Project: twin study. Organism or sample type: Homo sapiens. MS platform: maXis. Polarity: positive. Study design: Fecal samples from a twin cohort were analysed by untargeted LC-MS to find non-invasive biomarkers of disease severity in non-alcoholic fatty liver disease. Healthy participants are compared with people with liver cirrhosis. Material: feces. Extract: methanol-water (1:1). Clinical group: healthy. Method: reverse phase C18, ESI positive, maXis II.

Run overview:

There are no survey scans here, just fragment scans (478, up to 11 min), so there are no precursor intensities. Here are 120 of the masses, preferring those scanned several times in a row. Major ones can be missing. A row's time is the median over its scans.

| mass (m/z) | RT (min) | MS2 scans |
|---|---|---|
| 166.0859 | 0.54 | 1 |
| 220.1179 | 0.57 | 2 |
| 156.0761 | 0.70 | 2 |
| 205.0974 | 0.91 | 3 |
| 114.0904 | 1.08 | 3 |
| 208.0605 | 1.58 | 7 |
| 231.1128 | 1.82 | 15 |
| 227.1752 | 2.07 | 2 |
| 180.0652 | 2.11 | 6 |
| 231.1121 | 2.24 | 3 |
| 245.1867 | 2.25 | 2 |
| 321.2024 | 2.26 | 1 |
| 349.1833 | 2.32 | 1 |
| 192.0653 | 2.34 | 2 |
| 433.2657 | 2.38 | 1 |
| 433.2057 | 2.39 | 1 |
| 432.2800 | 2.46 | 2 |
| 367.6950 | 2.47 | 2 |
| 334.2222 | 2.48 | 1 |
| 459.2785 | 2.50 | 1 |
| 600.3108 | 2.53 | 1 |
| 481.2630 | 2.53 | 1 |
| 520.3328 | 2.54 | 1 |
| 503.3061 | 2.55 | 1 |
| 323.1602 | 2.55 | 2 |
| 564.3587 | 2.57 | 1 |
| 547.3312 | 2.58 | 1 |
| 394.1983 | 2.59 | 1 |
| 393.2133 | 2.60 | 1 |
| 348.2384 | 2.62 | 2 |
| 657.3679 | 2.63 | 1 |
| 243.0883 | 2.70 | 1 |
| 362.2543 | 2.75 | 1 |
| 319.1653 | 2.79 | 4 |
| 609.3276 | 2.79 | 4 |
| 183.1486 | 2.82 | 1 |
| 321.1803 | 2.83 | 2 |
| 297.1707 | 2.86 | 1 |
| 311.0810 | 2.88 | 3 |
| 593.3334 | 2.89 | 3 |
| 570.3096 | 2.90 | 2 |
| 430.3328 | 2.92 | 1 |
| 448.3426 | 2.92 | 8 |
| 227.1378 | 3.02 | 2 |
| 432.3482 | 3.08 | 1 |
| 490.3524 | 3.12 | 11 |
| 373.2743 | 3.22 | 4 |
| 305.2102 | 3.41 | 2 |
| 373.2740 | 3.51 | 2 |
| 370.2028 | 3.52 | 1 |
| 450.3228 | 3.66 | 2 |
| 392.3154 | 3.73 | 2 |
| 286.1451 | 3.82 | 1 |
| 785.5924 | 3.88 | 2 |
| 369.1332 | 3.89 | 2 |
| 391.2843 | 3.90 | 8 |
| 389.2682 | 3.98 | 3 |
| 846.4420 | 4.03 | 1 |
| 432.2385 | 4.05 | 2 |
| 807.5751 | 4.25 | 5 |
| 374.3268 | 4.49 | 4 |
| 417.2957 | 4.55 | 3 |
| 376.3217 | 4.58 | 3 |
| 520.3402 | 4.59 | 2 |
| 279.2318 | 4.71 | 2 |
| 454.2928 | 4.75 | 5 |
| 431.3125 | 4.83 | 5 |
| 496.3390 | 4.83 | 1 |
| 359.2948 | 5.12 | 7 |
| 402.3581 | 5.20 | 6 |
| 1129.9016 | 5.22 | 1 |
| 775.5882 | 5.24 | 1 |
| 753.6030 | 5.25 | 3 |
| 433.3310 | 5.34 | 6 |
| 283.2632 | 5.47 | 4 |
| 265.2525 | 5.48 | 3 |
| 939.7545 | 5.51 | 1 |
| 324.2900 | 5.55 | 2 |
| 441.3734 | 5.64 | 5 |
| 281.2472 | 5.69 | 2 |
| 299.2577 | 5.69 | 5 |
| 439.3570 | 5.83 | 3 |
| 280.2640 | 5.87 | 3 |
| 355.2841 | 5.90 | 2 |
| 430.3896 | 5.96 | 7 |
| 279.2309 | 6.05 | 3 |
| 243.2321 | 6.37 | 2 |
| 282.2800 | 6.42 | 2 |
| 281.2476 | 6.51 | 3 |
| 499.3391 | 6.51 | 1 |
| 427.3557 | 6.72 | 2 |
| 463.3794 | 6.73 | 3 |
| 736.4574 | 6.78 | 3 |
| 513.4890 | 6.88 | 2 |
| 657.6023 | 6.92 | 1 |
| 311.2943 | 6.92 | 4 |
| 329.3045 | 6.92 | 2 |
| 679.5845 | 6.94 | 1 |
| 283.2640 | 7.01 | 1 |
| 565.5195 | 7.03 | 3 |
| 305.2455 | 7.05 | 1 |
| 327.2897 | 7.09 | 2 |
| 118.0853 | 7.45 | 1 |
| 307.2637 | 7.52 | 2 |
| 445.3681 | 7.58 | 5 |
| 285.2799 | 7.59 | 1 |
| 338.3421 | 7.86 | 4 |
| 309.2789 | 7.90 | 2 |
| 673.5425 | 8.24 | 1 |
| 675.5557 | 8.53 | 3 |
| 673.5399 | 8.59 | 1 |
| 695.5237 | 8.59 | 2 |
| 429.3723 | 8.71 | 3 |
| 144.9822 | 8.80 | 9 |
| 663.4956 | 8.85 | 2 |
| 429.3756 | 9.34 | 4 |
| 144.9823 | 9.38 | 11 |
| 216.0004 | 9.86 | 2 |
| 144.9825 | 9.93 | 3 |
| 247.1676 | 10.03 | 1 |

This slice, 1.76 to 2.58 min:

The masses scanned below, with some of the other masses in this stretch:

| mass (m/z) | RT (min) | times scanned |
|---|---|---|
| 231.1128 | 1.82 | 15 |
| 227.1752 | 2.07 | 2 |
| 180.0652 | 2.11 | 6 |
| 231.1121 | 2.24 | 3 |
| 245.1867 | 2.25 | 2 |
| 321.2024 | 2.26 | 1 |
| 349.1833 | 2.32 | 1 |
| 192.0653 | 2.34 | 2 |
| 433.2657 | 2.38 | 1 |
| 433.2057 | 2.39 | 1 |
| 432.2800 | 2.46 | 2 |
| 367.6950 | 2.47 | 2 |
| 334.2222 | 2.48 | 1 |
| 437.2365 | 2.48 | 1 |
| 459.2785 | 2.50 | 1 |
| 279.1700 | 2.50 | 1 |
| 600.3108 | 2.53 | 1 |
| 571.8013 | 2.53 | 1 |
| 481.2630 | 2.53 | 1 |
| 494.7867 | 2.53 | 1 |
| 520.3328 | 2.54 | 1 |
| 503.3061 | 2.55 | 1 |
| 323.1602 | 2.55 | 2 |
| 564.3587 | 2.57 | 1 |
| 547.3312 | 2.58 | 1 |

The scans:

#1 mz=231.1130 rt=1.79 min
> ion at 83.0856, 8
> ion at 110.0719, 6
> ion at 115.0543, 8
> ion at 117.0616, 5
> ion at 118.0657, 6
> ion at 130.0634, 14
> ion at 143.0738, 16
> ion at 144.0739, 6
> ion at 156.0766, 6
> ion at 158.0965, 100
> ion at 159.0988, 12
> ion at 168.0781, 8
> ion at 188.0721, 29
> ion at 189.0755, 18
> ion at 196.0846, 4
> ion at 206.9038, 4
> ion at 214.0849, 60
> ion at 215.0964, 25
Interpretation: C13H15N2O2+; most likely C13H14N2O2 as [M+H]+. No structure assigned.
Structure candidates for C13H14N2O2 [M+H]+, most likely first: Tetrahydroharman-3-carboxylic acid, CC1NC(C(=O)O)Cc2c1[nH]c1ccccc21 0.31; not listed 0.69
Annotated peaks: m/z 83.0856 C6H11+ loss of C7H4N2O2; m/z 115.0543 C9H7+ loss of C4H8N2O2; m/z 118.0657 C8H8N+ loss of C5H7NO2; m/z 158.0965 C11H12N+ loss of C2H3NO2; m/z 214.0849 C13H12NO2+ loss of NH3

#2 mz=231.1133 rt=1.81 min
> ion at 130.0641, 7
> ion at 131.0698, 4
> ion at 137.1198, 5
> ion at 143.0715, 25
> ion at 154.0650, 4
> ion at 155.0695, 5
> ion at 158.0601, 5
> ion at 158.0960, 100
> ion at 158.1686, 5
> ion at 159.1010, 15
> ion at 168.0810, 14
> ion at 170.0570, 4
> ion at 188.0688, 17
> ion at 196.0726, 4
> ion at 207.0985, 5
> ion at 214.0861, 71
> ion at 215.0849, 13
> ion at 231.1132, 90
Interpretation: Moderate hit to Tetrahydroharman-3-carboxylic acid, CC1NC(C(=O)O)Cc2c1[nH]c1ccccc21; C13H14N2O2 as [M+H]+. The formula is firmer than the structure.
Annotated peaks: m/z 130.0641 C9H8N+ loss of C4H7NO2; m/z 143.0715 C10H9N+•; m/z 154.0650 C11H8N+ loss of C2H7NO2; m/z 158.0960 C11H12N+ loss of C2H3NO2; m/z 168.0810 C12H10N+ loss of CH5NO2; m/z 188.0688 C11H10NO2+ loss of C2H5N; m/z 214.0861 C13H12NO2+ loss of NH3; m/z 231.1132 C13H15N2O2+ (precursor)

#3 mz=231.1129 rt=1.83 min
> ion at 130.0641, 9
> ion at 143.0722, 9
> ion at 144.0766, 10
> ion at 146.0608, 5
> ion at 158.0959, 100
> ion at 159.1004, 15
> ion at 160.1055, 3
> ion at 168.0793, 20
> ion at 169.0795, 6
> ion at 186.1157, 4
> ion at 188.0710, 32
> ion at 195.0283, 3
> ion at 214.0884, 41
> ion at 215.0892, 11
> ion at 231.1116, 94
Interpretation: [M+H]+ of C13H14N2O2, probably Tetrahydroharman-3-carboxylic acid, CC1NC(C(=O)O)Cc2c1[nH]c1ccccc21. Class: Harmala alkaloids. A better scan would help confirm this.
Structure candidates for C13H14N2O2 [M+H]+, most likely first: Tetrahydroharman-3-carboxylic acid, CC1NC(C(=O)O)Cc2c1[nH]c1ccccc21 0.77; not listed 0.23
Annotated peaks: m/z 130.0641 C9H8N+ indolylmethyl (quinolinium); m/z 158.0959 C11H12N+ loss of C2H3NO2; m/z 168.0793 C12H10N+ loss of CH5NO2; m/z 188.0710 C11H10NO2+ loss of C2H5N; m/z 231.1116 C13H15N2O2+ (precursor)

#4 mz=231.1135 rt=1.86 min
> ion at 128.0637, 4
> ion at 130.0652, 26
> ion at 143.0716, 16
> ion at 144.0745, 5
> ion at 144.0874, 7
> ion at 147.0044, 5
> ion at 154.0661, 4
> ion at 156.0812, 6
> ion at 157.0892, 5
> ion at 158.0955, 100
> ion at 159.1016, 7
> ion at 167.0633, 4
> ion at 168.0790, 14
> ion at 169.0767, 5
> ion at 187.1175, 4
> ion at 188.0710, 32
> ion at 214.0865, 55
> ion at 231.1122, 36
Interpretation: Neutral formula C13H14N2O2 ([M+H]+); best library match Tetrahydroharman-3-carboxylic acid, SMILES CC1NC(C(=O)O)Cc2c1[nH]c1ccccc21. Belongs to Alkaloids and derivatives / Harmala alkaloids.
Annotated peaks: m/z 130.0652 C9H8N+ indolylmethyl (quinolinium); m/z 143.0716 C10H9N+•; m/z 158.0955 C11H12N+ loss of C2H3NO2; m/z 188.0710 C11H10NO2+ loss of C2H5N; m/z 214.0865 C13H12NO2+ loss of NH3; m/z 231.1122 C13H15N2O2+ (precursor)

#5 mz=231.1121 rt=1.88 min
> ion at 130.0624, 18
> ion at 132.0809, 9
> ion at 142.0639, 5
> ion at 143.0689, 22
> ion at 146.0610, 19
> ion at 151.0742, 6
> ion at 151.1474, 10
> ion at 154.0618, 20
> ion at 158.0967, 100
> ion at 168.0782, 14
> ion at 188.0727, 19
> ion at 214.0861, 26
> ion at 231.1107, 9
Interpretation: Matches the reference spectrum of Tetrahydroharman-3-carboxylic acid. Formula C13H14N2O2, ion [M+H]+, structure c12c([nH]c3ccccc13)C(C)NC(C(=O)O)C2. (Alkaloids and derivatives > Harmala alkaloids).
Annotated peaks: m/z 158.0967 C11H12N+ loss of C2H3NO2; m/z 214.0861 C13H12NO2+ loss of NH3; m/z 231.1107 C13H15N2O2+ (precursor)

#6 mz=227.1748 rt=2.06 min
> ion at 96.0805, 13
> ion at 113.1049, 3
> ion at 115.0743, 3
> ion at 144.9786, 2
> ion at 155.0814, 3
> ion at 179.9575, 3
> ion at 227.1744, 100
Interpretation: The ion is C12H23N2O2+.
Annotated peaks: m/z 96.0805 C6H10N+ loss of C6H13NO2; m/z 115.0743 C6H11O2+ loss of C6H12N2; m/z 155.0814 C7H11N2O2+ loss of C5H12; m/z 227.1744 C12H23N2O2+ (precursor)

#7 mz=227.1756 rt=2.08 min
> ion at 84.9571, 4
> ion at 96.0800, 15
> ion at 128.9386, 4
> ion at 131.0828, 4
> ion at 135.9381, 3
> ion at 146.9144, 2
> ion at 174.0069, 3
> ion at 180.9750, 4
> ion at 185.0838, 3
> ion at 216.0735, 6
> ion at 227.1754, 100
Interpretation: Tentative composition C12H23N2O2+. A better scan would help confirm this.

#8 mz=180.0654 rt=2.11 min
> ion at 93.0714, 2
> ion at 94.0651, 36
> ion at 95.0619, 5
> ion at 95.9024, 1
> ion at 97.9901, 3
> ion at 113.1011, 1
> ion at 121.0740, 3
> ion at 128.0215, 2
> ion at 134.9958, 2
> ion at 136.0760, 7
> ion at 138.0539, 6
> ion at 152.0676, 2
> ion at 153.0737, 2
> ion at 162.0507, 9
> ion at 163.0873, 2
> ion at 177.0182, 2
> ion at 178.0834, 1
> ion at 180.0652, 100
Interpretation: [M+H]+ of C9H9NO3; a weak lead is 4-Acetamidobenzoic acid, CC(=O)Nc1ccc(C(=O)O)cc1 or something close to it. Class: Benzene and substituted derivatives. A better scan would help confirm this.
Structure candidates for C9H9NO3 [M+H]+, most likely first: 4-Acetamidobenzoic acid, CC(=O)Nc1ccc(C(=O)O)cc1 0.38; not listed 0.62
Annotated peaks: m/z 94.0651 C6H8N+ loss of C3H2O3; m/z 136.0760 C8H10NO+ loss of CO2; m/z 138.0539 C7H8NO2+ loss of C2H2O; m/z 180.0652 C9H10NO3+ (precursor)

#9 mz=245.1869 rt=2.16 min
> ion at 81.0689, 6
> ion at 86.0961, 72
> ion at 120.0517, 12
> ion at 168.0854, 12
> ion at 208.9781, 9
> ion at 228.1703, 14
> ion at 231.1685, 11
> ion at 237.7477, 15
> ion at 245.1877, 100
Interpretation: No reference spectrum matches. Ranked ion formulas (unconfirmed): C12H25N2O3+ 0.10. By mass alone: 86.0961 C5H12N+, 81.0689 C6H9+.

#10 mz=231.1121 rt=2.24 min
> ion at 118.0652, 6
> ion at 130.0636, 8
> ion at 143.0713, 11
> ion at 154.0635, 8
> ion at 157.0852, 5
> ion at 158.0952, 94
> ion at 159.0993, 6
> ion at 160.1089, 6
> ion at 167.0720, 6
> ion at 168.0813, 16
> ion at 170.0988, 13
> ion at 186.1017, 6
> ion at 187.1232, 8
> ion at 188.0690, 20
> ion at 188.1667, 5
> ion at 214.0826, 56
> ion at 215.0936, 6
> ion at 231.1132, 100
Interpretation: [M+H]+ of C13H14N2O2, probably Tetrahydroharman-3-carboxylic acid, CC1NC(C(=O)O)Cc2c1[nH]c1ccccc21. Class: Harmala alkaloids. A better scan would help confirm this.
Structure candidates for C13H14N2O2 [M+H]+, most likely first: Tetrahydroharman-3-carboxylic acid, CC1NC(C(=O)O)Cc2c1[nH]c1ccccc21 0.80; not listed 0.20
Annotated peaks: m/z 118.0652 C8H8N+ loss of C5H7NO2; m/z 154.0635 C11H8N+ loss of C2H7NO2; m/z 158.0952 C11H12N+ loss of C2H3NO2; m/z 187.1232 C12H15N2+ loss of CO2; m/z 188.0690 C11H10NO2+ loss of C2H5N; m/z 231.1132 C13H15N2O2+ (precursor)

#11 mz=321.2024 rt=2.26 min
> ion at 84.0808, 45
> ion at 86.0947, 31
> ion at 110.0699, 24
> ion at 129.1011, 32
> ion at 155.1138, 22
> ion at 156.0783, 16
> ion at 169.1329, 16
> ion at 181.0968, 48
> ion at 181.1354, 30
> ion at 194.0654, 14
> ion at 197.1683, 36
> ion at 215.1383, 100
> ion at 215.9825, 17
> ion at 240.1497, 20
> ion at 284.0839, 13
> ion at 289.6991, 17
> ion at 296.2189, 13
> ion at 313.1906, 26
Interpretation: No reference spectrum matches. Ranked ion formulas (unconfirmed): C14H29N2O6+ 0.19. By mass alone: 84.0808 C5H10N+.

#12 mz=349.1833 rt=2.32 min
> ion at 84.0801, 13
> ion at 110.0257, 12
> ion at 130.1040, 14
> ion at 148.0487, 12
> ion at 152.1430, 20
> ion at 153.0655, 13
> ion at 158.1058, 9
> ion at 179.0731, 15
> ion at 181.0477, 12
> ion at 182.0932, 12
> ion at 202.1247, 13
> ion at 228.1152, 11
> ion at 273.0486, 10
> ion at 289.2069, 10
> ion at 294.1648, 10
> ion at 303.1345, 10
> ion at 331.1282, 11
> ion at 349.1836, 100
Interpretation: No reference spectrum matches. No confident formula. By mass alone: 152.1430 C10H18N+, 84.0801 C5H10N+.

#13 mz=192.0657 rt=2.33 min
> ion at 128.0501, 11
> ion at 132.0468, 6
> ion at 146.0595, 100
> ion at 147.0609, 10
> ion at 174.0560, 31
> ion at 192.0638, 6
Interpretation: Tentatively (2-oxo-2,3-dihydro-1H-indol-3-yl)acetic acid, O=C(O)CC1C(O)=Nc2ccccc21 (C10H9NO3, [M+H]+). A better scan would help confirm this.
Structure candidates for C10H9NO3 [M+H]+, most likely first: (2-oxo-2,3-dihydro-1H-indol-3-yl)acetic acid, O=C(O)CC1C(O)=Nc2ccccc21 0.57; 5-hydroxyindole-3-acetic acid, O=C(O)Cc1c[nH]c2ccc(O)cc12 0.04; not listed 0.39
Annotated peaks: m/z 146.0595 C9H8NO+ loss of CH2O2; m/z 192.0638 C10H10NO3+ (precursor)

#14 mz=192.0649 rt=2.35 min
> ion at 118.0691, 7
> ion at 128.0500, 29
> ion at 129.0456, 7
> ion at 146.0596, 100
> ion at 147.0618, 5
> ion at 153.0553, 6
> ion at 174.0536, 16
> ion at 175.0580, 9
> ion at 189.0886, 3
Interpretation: [M+H]+ of (2-oxo-2,3-dihydro-1H-indol-3-yl)acetic acid (C10H9NO3); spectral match. c1cccc2c1C(CC(=O)O)C(=O)N2 The spectrum does not separate it from O=C(O)Cc1c(O)[nH]c2ccccc12.
Annotated peaks: m/z 128.0500 C9H6N+ loss of CH2O2 + H2O; m/z 146.0596 C9H8NO+ loss of CH2O2; m/z 174.0536 C10H8NO2+ loss of H2O

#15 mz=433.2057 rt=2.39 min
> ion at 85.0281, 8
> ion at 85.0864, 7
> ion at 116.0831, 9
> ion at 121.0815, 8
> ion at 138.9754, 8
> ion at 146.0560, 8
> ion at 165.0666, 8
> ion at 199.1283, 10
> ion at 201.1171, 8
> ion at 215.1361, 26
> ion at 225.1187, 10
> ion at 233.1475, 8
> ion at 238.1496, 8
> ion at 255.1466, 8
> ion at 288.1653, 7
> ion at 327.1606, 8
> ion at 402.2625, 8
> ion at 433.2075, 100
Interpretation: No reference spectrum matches. No confident formula. By mass alone: 85.0281 C4H5O2+.

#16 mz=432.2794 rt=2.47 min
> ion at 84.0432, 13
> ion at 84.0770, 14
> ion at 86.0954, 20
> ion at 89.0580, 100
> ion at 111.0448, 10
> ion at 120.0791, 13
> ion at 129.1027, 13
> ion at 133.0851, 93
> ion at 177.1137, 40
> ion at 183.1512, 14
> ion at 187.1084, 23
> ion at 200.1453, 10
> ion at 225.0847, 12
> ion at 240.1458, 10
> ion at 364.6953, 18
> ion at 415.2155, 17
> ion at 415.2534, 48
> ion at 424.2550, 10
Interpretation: The ion is C18H42NO10+. This ion alone may not settle the call.

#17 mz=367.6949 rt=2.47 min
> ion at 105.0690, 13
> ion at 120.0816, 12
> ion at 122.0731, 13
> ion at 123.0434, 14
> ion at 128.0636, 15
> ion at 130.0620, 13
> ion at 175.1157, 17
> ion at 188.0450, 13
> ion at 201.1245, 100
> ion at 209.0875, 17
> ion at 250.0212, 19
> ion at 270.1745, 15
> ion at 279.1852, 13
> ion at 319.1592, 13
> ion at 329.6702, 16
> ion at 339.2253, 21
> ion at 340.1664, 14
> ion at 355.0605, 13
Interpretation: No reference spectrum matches. No confident formula. By mass alone: 105.0690 C8H9+.

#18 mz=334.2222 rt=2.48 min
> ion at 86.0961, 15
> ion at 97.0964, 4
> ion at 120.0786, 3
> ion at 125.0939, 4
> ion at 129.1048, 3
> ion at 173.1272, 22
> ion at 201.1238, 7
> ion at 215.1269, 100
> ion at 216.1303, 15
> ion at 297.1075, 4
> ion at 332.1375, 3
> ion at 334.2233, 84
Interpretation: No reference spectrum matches. Ranked ion formulas (unconfirmed): C16H32NO6+ 0.15. By mass alone: 86.0961 C5H12N+.

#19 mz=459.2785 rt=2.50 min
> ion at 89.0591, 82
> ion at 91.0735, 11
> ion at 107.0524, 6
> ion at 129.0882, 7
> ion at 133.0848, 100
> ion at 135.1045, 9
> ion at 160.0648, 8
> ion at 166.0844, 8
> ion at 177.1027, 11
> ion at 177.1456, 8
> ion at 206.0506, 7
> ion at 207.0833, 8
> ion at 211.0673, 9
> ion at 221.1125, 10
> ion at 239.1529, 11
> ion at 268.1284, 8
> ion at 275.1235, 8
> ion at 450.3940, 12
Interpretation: [M+H]+ of C20H42O11, probably decaethylene glycol, OCCOCCOCCOCCOCCOCCOCCOCCOCCOCCO.
Structure candidates for C20H42O11 [M+H]+, most likely first: decaethylene glycol, OCCOCCOCCOCCOCCOCCOCCOCCOCCOCCO 0.82; not listed 0.18
Annotated peaks: m/z 89.0591 C4H9O2+ (*CCOCCO); m/z 133.0848 C6H13O3+ (*CCOCCOCCO)

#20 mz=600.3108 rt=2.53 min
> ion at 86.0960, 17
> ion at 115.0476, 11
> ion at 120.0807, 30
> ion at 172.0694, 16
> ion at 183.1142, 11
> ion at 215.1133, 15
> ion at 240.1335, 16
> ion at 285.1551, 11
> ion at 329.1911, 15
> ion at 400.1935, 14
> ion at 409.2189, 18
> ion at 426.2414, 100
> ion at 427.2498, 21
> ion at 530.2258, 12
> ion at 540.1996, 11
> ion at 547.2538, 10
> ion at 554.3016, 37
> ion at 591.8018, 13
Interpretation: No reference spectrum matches. No confident formula. Precursor loses CH2O2 to 554.3016. By mass alone: 120.0807 C8H10N+, 86.0960 C5H12N+.

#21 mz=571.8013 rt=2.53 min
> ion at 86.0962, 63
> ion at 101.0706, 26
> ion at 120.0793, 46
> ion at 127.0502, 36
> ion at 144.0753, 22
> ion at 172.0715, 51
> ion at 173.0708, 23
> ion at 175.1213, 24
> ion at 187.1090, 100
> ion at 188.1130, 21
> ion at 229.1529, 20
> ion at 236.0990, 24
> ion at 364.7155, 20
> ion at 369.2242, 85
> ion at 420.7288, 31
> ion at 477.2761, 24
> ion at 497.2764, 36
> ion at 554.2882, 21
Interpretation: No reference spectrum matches. No confident formula. By mass alone: 144.0753 C5H10N3O2+, 101.0706 C4H9N2O+, 86.0962 C5H12N+.

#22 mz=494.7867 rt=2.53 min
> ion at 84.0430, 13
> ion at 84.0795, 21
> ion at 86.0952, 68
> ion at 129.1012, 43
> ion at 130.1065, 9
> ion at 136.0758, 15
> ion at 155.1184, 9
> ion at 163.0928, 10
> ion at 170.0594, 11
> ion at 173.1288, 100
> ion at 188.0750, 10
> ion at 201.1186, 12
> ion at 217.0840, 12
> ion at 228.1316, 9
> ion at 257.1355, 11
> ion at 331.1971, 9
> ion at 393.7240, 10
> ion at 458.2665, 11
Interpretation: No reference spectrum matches. No confident formula. By mass alone: 155.1184 C8H15N2O+, 136.0758 C8H10NO+, 86.0952 C5H12N+, 84.0795 C5H10N+.

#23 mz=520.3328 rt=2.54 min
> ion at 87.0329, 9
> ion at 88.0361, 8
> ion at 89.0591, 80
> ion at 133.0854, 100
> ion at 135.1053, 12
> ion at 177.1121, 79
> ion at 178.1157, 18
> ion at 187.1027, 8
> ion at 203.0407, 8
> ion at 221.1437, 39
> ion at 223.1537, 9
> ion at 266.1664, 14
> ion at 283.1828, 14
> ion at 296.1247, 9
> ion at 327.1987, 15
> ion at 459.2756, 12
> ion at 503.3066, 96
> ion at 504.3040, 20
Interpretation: [M+NH4]+ of C22H46O12, probably undecaethylene glycol, OCCOCCOCCOCCOCCOCCOCCOCCOCCOCCOCCO. Class: Organooxygen compounds.
Structure candidates for C22H46O12 [M+NH4]+, most likely first: undecaethylene glycol, OCCOCCOCCOCCOCCOCCOCCOCCOCCOCCOCCO 0.85; not listed 0.15
Annotated peaks: m/z 89.0591 C4H9O2+ (*CCOCCO); m/z 133.0854 C6H13O3+ (*CCOCCOCCO); m/z 177.1121 C8H17O4+ (*CCOCCOCCOCCO); m/z 223.1537 C10H23O5+ (*CCOCCOCCOCCOCCO); m/z 266.1664 C19H22O+•; m/z 327.1987 C14H31O8+ (*OCCOCCOCCOCCOCCOCCOCCO); m/z 459.2756 C20H43O11+ (*OCCOCCOCCOCCOCCOCCOCCOCCOCCOCCO); m/z 503.3066 C22H47O12+ loss of NH3

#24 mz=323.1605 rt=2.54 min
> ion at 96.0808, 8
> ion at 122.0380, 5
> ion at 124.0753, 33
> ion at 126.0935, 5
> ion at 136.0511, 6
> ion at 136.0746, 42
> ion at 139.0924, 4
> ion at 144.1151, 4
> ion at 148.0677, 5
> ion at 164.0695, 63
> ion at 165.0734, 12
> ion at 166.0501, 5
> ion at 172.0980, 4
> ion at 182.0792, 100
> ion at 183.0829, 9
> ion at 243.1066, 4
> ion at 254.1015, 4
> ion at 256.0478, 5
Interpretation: C16H23N2O5+; most likely C16H22N2O5 as [M+H]+. No structure assigned. A better scan would help confirm this.
Annotated peaks: m/z 96.0808 C6H10N+; m/z 124.0753 C7H10NO+ loss of C9H13NO4; m/z 136.0746 C8H10NO+ loss of C8H13NO4; m/z 164.0695 C9H10NO2+ loss of C7H13NO3; m/z 166.0501 C8H8NO3+ loss of C8H15NO2; m/z 254.1015 C12H16NO5+ loss of C4H7N

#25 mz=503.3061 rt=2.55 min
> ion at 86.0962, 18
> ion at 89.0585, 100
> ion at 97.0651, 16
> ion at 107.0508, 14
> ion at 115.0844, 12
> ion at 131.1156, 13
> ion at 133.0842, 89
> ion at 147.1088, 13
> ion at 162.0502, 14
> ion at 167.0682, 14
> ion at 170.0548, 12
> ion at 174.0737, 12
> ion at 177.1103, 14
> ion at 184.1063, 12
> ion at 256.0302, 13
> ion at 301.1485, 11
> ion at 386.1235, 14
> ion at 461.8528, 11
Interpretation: Comes out with scan 23, and the two masses fit one molecule, C22H46O12, as [M+NH4]+ there and [M+H]+ here. Without that clue: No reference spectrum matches. No confident formula. By mass alone: 170.0548 C6H8N3O3+, 97.0651 C6H9O+, 89.0585 C4H9O2+, 86.0962 C5H12N+.

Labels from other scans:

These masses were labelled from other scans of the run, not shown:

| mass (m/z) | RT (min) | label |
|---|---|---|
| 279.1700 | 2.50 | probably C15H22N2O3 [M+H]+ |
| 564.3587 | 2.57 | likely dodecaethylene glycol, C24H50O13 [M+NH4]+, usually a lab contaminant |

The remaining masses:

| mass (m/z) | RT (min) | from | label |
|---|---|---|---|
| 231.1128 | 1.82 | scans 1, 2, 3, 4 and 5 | likely Tetrahydroharman-3-carboxylic acid, C13H14N2O2 [M+H]+ |
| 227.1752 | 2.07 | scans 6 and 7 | C12H23N2O2+ |
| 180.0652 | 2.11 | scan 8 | tentatively 4-Acetamidobenzoic acid or an isomer, C9H9NO3 [M+H]+ |
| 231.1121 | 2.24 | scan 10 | likely Tetrahydroharman-3-carboxylic acid, C13H14N2O2 [M+H]+ |
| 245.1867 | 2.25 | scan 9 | not assigned |
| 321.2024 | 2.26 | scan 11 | not assigned |
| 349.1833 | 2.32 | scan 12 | not assigned |
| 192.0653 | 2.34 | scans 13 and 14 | putatively (2-oxo-2,3-dihydro-1H-indol-3-yl)acetic acid or an isomer, C10H9NO3 [M+H]+ |
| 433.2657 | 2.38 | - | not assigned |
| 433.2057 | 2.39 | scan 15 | not assigned |
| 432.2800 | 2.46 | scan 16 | probably C18H42NO10+ |
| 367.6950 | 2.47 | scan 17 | not assigned |
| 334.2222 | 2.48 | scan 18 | not assigned |
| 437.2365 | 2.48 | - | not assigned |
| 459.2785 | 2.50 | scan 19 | likely decaethylene glycol, C20H42O11 [M+H]+, usually a lab contaminant |
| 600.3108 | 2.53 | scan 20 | not assigned |
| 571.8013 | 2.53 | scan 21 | not assigned |
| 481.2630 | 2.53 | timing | probably [M+Na]+ of the molecule that gives 459.2785 (likely decaethylene glycol), usually a lab contaminant |
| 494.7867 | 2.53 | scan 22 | not assigned |
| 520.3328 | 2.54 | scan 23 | likely undecaethylene glycol, C22H46O12 [M+NH4]+, usually a lab contaminant |
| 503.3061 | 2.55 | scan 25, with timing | probably [M+H]+ of the molecule that gives 520.3328 (likely undecaethylene glycol), usually a lab contaminant |
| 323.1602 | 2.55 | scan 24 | probably C16H22N2O5 [M+H]+ |
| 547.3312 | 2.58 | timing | probably [M+H]+ of the molecule that gives 564.3587 (likely dodecaethylene glycol), usually a lab contaminant |

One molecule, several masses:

- At 2.50 min, 2 masses probably come from one molecule, likely decaethylene glycol (C20H42O11), usually a lab contaminant: 459.2785 [M+H]+ and 481.2630 [M+Na]+.
- At 2.54 min, 2 masses probably come from one molecule, likely undecaethylene glycol (C22H46O12), usually a lab contaminant: 520.3328 [M+NH4]+ and 503.3061 [M+H]+.
- At 2.57 min, 2 masses probably come from one molecule, likely dodecaethylene glycol (C24H50O13), usually a lab contaminant: 564.3587 [M+NH4]+ and 547.3312 [M+H]+.